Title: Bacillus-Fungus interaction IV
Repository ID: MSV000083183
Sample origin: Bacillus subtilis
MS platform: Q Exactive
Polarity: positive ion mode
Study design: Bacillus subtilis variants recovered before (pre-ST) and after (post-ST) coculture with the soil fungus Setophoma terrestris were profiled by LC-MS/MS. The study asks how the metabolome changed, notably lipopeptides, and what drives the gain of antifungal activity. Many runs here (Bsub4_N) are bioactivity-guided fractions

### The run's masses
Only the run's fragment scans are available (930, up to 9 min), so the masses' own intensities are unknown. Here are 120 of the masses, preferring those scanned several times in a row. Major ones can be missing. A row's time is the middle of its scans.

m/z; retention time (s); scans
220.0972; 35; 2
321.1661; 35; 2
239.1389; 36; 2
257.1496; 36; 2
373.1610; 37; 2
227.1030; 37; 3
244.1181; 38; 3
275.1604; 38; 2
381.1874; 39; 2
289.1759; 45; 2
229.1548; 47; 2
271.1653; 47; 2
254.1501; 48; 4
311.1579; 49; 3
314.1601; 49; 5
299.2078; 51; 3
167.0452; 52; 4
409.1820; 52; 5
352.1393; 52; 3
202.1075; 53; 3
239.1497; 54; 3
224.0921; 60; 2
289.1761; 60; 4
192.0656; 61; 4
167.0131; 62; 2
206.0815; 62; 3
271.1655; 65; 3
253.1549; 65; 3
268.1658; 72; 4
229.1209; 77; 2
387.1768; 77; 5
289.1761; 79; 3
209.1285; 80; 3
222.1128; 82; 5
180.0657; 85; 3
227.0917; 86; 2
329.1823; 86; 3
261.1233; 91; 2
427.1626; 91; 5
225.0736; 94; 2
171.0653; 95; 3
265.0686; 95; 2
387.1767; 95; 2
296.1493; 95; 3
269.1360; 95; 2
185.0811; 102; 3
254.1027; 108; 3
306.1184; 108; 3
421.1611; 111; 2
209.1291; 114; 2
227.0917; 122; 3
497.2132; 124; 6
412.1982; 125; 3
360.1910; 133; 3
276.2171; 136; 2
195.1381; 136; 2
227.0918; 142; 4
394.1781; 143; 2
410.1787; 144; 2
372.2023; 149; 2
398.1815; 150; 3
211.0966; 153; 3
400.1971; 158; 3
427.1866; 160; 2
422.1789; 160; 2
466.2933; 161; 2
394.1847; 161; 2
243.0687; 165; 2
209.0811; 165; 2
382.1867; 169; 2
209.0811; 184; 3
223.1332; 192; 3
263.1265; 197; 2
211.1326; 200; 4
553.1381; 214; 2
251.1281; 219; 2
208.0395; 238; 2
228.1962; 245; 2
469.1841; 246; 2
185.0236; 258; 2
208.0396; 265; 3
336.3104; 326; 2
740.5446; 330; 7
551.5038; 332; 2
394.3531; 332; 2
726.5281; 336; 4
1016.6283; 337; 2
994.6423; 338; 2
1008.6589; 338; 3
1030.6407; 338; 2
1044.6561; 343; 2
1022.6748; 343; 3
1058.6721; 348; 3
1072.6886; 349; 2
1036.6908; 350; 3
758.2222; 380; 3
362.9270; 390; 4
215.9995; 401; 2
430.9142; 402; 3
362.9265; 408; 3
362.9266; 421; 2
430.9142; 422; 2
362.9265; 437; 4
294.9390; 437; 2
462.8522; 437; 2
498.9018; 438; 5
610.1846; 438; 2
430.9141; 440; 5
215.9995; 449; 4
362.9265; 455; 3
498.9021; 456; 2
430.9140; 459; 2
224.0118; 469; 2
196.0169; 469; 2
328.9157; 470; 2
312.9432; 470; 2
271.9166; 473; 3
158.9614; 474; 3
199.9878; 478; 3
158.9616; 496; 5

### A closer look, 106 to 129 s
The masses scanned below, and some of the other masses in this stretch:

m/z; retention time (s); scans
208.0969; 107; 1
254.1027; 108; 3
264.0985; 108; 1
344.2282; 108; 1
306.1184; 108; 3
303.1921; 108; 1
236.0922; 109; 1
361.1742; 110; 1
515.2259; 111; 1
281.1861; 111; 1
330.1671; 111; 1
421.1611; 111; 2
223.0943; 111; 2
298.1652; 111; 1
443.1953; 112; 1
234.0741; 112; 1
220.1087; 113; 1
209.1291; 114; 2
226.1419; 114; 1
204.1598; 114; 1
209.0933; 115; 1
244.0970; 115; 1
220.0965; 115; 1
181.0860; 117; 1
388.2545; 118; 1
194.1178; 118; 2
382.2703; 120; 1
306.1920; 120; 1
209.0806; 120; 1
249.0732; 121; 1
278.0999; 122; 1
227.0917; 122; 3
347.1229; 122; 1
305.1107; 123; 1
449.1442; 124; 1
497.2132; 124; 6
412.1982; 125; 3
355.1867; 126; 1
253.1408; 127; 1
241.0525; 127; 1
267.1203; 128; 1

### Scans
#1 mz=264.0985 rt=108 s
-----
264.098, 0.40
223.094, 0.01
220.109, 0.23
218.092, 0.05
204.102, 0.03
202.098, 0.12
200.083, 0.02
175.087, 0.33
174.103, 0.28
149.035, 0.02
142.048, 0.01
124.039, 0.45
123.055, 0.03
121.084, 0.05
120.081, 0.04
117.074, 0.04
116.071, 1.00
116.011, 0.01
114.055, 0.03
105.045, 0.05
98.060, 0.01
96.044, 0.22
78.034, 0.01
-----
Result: Likely formula C12H13N3O4 ([M+H]+, ion C12H14N3O4+). Confidence 0.93. Likely class: Carboxylic acids and derivatives.
Possible structures for C12H13N3O4 [M+H]+ (probability):
O=C(NC(=O)N1CCCC1C(=O)O)c1ccccn1 (in silico) 11%
not listed 89%
Annotated peaks:
96.044 = C5H6NO+
105.045 = C6H5N2+
116.071 = C5H10NO2+
124.039 = C6H6NO2+
174.103 = C10H12N3+ loss of C2H2O4
175.087 = C10H11N2O+ loss of C2H3NO3
202.098 = C11H12N3O+ loss of CH2O3
218.092 = C11H12N3O2+ loss of CH2O2
220.109 = C11H14N3O2+ loss of CO2
264.098 = C12H14N3O4+ (precursor)

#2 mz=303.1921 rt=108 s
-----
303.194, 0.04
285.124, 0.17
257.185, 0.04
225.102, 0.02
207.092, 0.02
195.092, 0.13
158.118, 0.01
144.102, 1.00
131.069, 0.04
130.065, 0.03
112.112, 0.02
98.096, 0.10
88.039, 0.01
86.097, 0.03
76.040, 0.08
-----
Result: Likely formula C14H26N2O5 ([M+H]+, ion C14H27N2O5+). Confidence 0.94. Likely class: Carboxylic acids and derivatives.
Annotated peaks:
76.040 = C2H6NO2+
98.096 = C6H12N+
144.102 = C7H14NO2+
303.194 = C14H27N2O5+ (precursor)

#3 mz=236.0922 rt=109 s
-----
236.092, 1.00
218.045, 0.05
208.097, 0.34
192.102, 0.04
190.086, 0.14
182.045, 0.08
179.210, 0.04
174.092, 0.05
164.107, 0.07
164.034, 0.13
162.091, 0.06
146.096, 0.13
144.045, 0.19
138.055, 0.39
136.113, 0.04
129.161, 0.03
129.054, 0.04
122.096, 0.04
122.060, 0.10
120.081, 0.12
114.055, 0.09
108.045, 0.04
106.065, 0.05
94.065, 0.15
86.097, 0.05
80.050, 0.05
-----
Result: Ion formula probably C12H14NO4+. Confidence 0.77.
Annotated peaks:
80.050 = C5H6N+
94.065 = C6H8N+
106.065 = C7H8N+
108.045 = C6H6NO+
114.055 = C5H8NO2+
120.081 = C8H10N+
122.060 = C7H8NO+
122.096 = C8H12N+
129.054 = C6H9O3+
136.113 = C9H14N+ loss of C3O4
138.055 = C7H8NO2+ loss of C5H6O2
144.045 = C9H6NO+ loss of C3H8O3
146.096 = C10H12N+ loss of C2H2O4
162.091 = C10H12NO+ loss of C2H2O3
164.034 = C8H6NO3+ loss of C4H8O
164.107 = C10H14NO+ loss of C2O3
174.092 = C11H12NO+ loss of CH2O3
182.045 = C8H8NO4+ loss of C4H6
190.086 = C11H12NO2+ loss of CH2O2
192.102 = C11H14NO2+ loss of CO2
208.097 = C11H14NO3+ loss of CO
236.092 = C12H14NO4+ (precursor)

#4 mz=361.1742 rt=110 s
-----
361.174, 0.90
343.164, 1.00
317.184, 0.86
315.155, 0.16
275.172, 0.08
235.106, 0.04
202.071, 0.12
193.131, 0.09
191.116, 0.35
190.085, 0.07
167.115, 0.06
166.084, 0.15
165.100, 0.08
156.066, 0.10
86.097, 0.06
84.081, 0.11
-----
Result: Ion formula probably C17H26N2NaO5+. Confidence 0.81.
Annotated peaks:
84.081 = C5H10N+
86.097 = C5H12N+
156.066 = C7H10NO3+
165.100 = C7H14N2NaO+
166.084 = C7H13NNaO2+
167.115 = C7H16N2NaO+
191.116 = C9H16N2NaO+
193.131 = C9H18N2NaO+
202.071 = C8H12NO5+
235.106 = C10H16N2NaO3+
275.172 = C14H24N2NaO2+ loss of C3H2O3
317.184 = C16H26N2NaO3+ loss of CO2
343.164 = C17H24N2NaO4+ loss of H2O
361.174 = C17H26N2NaO5+ (precursor)

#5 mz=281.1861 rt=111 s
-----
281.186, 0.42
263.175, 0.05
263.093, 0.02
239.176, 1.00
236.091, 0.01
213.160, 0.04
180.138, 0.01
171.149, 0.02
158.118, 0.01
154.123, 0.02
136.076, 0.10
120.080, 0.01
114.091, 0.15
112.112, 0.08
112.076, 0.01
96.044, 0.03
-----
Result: Likely formula C15H24N2O3 ([M+H]+, ion C15H25N2O3+). Confidence 0.71.
Possible structures for C15H24N2O3 [M+H]+ (probability):
CCCC12CN(C(C)=O)CC(C)(CN(C(C)=O)C1)C2=O 7%
CC(=O)N1CC2(C)CN(C(C)=O)CC(C(C)C)(C1)C2=O 5%
not listed 88%
Annotated peaks:
112.112 = C7H14N+
114.091 = C6H12NO+
136.076 = C8H10NO+
213.160 = C11H21N2O2+ loss of C4H4O
239.176 = C13H23N2O2+ loss of C2H2O
263.175 = C15H23N2O2+ loss of H2O
281.186 = C15H25N2O3+ (precursor)

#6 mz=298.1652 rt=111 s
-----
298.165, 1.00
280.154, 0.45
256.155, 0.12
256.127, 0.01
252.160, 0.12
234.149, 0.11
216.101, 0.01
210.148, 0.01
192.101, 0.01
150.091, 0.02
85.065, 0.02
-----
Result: Likely formula C15H23NO5 ([M+H]+, ion C15H24NO5+). Confidence 0.91.
Annotated peaks:
85.065 = C5H9O+
150.091 = C9H12NO+
234.149 = C14H20NO2+ loss of CH2O2 + H2O
252.160 = C14H22NO3+ loss of CH2O2
256.155 = C13H22NO4+ loss of C2H2O
280.154 = C15H22NO4+ loss of H2O
298.165 = C15H24NO5+ (precursor)

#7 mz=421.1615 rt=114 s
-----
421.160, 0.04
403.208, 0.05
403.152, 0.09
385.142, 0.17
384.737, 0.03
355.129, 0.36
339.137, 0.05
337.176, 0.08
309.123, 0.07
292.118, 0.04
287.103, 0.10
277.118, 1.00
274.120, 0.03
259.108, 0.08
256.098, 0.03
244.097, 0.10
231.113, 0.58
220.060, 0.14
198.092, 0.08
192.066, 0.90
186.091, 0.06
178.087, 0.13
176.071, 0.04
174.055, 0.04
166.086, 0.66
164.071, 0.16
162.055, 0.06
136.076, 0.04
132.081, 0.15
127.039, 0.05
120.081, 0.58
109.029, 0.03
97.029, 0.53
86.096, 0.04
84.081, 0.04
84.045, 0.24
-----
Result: Ion formula probably C20H25N2O8+. Confidence 0.54.
Annotated peaks:
84.045 = C4H6NO+
86.096 = C5H12N+
97.029 = C5H5O2+
120.081 = C8H10N+
127.039 = C6H7O3+
132.081 = C9H10N+
162.055 = C9H8NO2+
164.071 = C9H10NO2+
166.086 = C9H12NO2+
176.071 = C10H10NO2+
178.087 = C10H12NO2+
186.091 = C12H12NO+
192.066 = C10H10NO3+
198.092 = C13H12NO+
220.060 = C11H10NO4+
231.113 = C13H15N2O2+
244.097 = C14H14NO3+
259.108 = C14H15N2O3+
277.118 = C14H17N2O4+
287.103 = C15H15N2O4+
292.118 = C15H18NO5+
309.123 = C18H17N2O3+
337.176 = C17H25N2O5+ loss of C3O3
355.129 = C19H19N2O5+
403.152 = C20H23N2O7+ loss of H2O
421.160 = C20H25N2O8+ (precursor)

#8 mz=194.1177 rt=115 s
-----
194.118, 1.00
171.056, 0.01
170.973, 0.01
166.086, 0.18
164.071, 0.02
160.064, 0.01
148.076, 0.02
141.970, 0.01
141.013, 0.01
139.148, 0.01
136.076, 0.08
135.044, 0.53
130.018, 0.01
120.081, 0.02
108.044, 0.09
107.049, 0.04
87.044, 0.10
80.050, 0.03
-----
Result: Likely formula C11H15NO2 ([M+H]+, ion C11H16NO2+). Confidence 0.82.
Possible structures (probability):
isoproterenol, CC(C)NCC(O)c1ccc(O)c(O)c1 as [M+H-H2O]+ 5%
2-phenyl-2-(propylamino)acetic acid, CCCNC(C(=O)O)c1ccccc1 as [M+H]+ 5%
2-phenyl-2-(propan-2-ylamino)acetic acid, CC(C)NC(C(=O)O)c1ccccc1 as [M+H]+ 3%
not listed 87%
Annotated peaks:
80.050 = C5H6N+
87.044 = C4H7O2+
107.049 = C7H7O+ loss of C4H9NO
108.044 = C6H6NO+ loss of C5H10O
135.044 = C8H7O2+ loss of C3H9N
136.076 = C8H10NO+ loss of C3H6O
166.086 = C9H12NO2+ loss of C2H4
194.118 = C11H16NO2+ (precursor)

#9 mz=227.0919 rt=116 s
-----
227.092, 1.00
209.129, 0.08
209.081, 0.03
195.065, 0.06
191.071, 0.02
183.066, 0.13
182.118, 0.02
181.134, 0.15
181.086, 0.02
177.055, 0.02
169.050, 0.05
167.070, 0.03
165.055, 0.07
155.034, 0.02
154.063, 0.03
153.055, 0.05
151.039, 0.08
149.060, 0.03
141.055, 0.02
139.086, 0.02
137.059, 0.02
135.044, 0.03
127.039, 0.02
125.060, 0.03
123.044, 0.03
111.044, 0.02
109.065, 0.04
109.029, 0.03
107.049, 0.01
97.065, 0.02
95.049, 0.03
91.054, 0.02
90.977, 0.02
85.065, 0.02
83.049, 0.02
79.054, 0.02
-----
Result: Likely formula C11H14O5 ([M+H]+, ion C11H15O5+). Confidence 0.85. Likely class: Pyrans.
Annotated peaks:
79.054 = C6H7+
83.049 = C5H7O+
85.065 = C5H9O+
91.054 = C7H7+
95.049 = C6H7O+
97.065 = C6H9O+
107.049 = C7H7O+
109.029 = C6H5O2+
109.065 = C7H9O+
111.044 = C6H7O2+
123.044 = C7H7O2+
125.060 = C7H9O2+
127.039 = C6H7O3+
135.044 = C8H7O2+ loss of C3H8O3
137.059 = C8H9O2+ loss of C3H6O3
141.055 = C7H9O3+ loss of C4H6O2
149.060 = C9H9O2+ loss of C2H6O3
151.039 = C8H7O3+ loss of C3H8O2
153.055 = C8H9O3+ loss of C3H6O2
154.063 = C8H10O3+•
155.034 = C7H7O4+ loss of C4H8O
165.055 = C9H9O3+ loss of C2H6O2
167.070 = C9H11O3+ loss of C2H4O2
169.050 = C8H9O4+ loss of C3H6O
177.055 = C10H9O3+
181.086 = C10H13O3+ loss of CH2O2
183.066 = C9H11O4+ loss of C2H4O
191.071 = C11H11O3+ loss of 2 H2O
195.065 = C10H11O4+ loss of CH4O
209.081 = C11H13O4+ loss of H2O
227.092 = C11H15O5+ (precursor)

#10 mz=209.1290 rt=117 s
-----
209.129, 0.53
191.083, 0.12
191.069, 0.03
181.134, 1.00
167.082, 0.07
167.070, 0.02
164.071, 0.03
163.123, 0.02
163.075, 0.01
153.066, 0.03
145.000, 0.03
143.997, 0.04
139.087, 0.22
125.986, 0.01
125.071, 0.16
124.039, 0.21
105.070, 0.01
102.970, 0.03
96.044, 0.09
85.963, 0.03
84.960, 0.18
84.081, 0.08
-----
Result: Ion formula probably C11H17N2O2+. This spectrum alone may not be enough to confirm it. Confidence 0.73.
Annotated peaks:
84.081 = C5H10N+
96.044 = C5H6NO+
124.039 = C6H6NO2+ loss of C5H11N
125.071 = C6H9N2O+ loss of C5H8O
139.087 = C7H11N2O+ loss of C4H6O
167.082 = C8H11N2O2+ loss of C3H6
181.134 = C10H17N2O+ loss of CO
209.129 = C11H17N2O2+ (precursor)

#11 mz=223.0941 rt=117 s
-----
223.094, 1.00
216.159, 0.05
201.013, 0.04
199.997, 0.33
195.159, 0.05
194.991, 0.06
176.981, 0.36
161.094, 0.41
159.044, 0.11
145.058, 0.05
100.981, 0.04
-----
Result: Likely formula C10H16O4 ([M+Na]+, ion C10H16NaO4+).

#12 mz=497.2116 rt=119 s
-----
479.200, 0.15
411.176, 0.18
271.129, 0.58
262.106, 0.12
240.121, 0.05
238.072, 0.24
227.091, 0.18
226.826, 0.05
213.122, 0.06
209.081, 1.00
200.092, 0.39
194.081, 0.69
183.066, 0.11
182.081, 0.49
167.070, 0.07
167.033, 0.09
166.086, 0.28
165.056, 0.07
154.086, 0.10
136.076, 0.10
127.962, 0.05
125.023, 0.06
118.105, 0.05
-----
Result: Mass differences fit H2O to 479.200. Small ions: 154.086 C8H12NO2+, 125.023 C6H5O3+.

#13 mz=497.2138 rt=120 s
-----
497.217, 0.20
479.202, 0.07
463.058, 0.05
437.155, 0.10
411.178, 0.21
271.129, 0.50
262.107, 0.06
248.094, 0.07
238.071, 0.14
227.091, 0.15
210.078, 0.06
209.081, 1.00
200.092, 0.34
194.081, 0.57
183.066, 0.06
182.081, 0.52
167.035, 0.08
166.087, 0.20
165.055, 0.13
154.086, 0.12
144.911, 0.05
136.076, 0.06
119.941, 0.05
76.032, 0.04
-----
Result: Candidate ion formulas, none certain: C23H33N2O10+ 0.81. If right, neutral C23H32N2O10, [M+H]+. Under C23H33N2O10+: assigned product ions: 479.202 C23H31N2O9+, 437.155 C20H25N2O9+, 411.178 C19H27N2O8+, 271.129 C12H19N2O5+, 262.107 C14H16NO4+, 238.071 C11H12NO5+, 227.091 C11H15O5+, 209.081 C11H13O4+, 200.092 C9H14NO4+, 194.081 C10H12NO3+, 183.066 C9H11O4+, 182.081 C9H12NO3+, 167.035 C8H7O4+, 166.087 C9H12NO2+, 165.055 C9H9O3+, 154.086 C8H12NO2+, 136.076 C8H10NO+.

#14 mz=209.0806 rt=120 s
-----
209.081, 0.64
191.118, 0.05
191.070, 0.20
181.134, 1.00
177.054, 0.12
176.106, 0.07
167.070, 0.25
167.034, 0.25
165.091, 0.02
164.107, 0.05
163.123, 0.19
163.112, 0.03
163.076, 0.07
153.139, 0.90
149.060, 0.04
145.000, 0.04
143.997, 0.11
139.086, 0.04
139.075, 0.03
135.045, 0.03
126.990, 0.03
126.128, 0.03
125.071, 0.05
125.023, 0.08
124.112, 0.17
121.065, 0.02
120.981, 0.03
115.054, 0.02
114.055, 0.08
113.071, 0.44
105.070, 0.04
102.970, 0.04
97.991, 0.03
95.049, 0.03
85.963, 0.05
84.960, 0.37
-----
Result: Composition C11H13O4+; not identified further. This ion alone may not settle the call. Some main peaks are unassigned, so the spectrum may be mixed.

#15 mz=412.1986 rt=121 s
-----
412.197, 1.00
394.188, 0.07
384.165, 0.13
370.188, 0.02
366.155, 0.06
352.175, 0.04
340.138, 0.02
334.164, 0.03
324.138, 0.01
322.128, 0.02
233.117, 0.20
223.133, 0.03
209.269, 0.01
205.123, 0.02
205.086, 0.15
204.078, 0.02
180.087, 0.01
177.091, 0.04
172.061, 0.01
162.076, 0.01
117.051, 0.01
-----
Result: Mass differences fit H2O to 394.188. Candidate ion formulas, none certain: C20H30NO8+ 0.56. If right, neutral C20H29NO8, [M+H]+. Under C20H30NO8+: peaks explained: 384.165 C18H26NO8+, 366.155 C18H24NO7+, 352.175 C18H26NO6+, 340.138 C16H22NO7+, 334.164 C18H24NO5+, 322.128 C16H20NO6+, 233.117 C14H17O3+, 223.133 C13H19O3+, 205.123 C13H17O2+, 205.086 C12H13O3+, 180.087 C6H14NO5+, 177.091 C11H13O2+, 172.061 C7H10NO4+, 162.076 C6H12NO4+.

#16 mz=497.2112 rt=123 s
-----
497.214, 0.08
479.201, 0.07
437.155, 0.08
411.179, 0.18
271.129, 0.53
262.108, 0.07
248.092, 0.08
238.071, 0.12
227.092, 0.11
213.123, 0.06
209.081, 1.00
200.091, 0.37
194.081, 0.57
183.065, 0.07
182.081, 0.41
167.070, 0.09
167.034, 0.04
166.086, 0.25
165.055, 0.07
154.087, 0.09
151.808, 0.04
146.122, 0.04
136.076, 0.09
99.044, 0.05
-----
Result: Candidate ion formulas, none certain: C27H33N2O5S+ 0.52. Under C27H33N2O5S+: assigned product ions: 479.201 C27H31N2O4S+, 437.155 C24H25N2O4S+, 271.129 C12H19N2O5+, 262.108 C14H16NO4+, 248.092 C13H14NO4+, 238.071 C11H12NO5+, 227.092 C11H15O5+, 213.123 C10H17N2O3+, 209.081 C11H13O4+, 200.091 C9H14NO4+, 194.081 C10H12NO3+, 183.065 C9H11O4+, 182.081 C9H12NO3+, 167.070 C9H11O3+, 166.086 C9H12NO2+, 165.055 C9H9O3+, 154.087 C8H12NO2+, 136.076 C8H10NO+, 99.044 C5H7O2+.

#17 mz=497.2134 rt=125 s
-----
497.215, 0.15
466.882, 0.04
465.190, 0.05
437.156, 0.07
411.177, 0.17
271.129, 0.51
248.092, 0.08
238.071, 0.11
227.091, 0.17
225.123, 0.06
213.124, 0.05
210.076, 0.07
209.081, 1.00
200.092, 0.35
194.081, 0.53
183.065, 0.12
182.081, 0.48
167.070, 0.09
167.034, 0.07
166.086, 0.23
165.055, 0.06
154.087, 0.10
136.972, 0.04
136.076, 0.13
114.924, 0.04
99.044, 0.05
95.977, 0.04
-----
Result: Small ions: 154.087 C8H12NO2+, 136.076 C8H10NO+, 99.044 C5H7O2+. Candidate ion formulas, none certain: C23H33N2O10+ 0.45.

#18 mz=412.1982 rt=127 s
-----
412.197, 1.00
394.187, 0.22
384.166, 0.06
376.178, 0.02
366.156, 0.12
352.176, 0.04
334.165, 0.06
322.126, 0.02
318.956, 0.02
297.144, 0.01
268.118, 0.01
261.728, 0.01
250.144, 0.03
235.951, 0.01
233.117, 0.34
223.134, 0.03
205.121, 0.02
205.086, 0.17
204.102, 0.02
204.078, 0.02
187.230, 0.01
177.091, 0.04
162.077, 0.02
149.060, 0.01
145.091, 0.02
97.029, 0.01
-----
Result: Mass differences fit H2O to 394.187, C2H4 to 384.166, C2H6O to 366.156, C2H4O2 to 352.176. Candidate ion formulas, none certain: C20H30NO8+ 0.47.

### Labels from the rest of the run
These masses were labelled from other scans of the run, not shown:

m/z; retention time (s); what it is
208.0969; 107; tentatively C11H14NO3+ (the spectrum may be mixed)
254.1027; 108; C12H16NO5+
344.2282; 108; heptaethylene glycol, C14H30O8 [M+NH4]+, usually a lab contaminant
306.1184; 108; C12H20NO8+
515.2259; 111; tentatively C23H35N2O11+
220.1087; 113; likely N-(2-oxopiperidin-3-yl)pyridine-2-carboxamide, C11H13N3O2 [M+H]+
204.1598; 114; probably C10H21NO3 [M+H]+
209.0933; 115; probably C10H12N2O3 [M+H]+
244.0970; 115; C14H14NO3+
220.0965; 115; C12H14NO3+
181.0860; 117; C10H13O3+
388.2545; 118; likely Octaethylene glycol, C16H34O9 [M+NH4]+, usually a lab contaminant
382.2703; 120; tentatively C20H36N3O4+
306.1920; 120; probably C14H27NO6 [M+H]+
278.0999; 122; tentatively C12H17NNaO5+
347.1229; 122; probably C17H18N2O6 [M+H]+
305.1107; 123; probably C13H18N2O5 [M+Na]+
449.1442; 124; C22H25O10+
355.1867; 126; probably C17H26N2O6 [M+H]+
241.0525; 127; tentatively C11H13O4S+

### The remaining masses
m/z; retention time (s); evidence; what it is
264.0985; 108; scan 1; probably C12H13N3O4 [M+H]+
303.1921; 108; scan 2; probably C14H26N2O5 [M+H]+
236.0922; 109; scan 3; tentatively C12H14NO4+
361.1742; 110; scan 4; tentatively C17H26N2NaO5+
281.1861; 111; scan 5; probably C15H24N2O3 [M+H]+
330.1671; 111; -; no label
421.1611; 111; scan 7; tentatively C20H25N2O8+
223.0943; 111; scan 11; probably C10H16O4 [M+Na]+
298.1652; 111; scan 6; probably C15H23NO5 [M+H]+
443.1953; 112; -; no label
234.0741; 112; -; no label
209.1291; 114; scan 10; tentatively C11H17N2O2+
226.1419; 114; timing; probably [M+Na]+ of the molecule that gives 204.1598 (C10H21NO3)
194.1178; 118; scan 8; probably C11H15NO2 [M+H]+
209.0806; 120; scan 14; probably C11H13O4+ (the spectrum may be mixed)
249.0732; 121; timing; probably [M+Na]+ of the molecule that gives 227.0917 (C11H14O5)
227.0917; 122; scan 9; probably C11H14O5 [M+H]+
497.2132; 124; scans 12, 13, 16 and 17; no label
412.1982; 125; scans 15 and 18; no label
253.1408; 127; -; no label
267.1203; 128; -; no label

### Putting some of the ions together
- At 114 s, 2 masses probably come from one molecule, C10H21NO3: 204.1598 [M+H]+ and 226.1419 [M+Na]+.
- At 122 s, 2 masses probably come from one molecule, C11H14O5: 227.0917 [M+H]+ and 249.0732 [M+Na]+.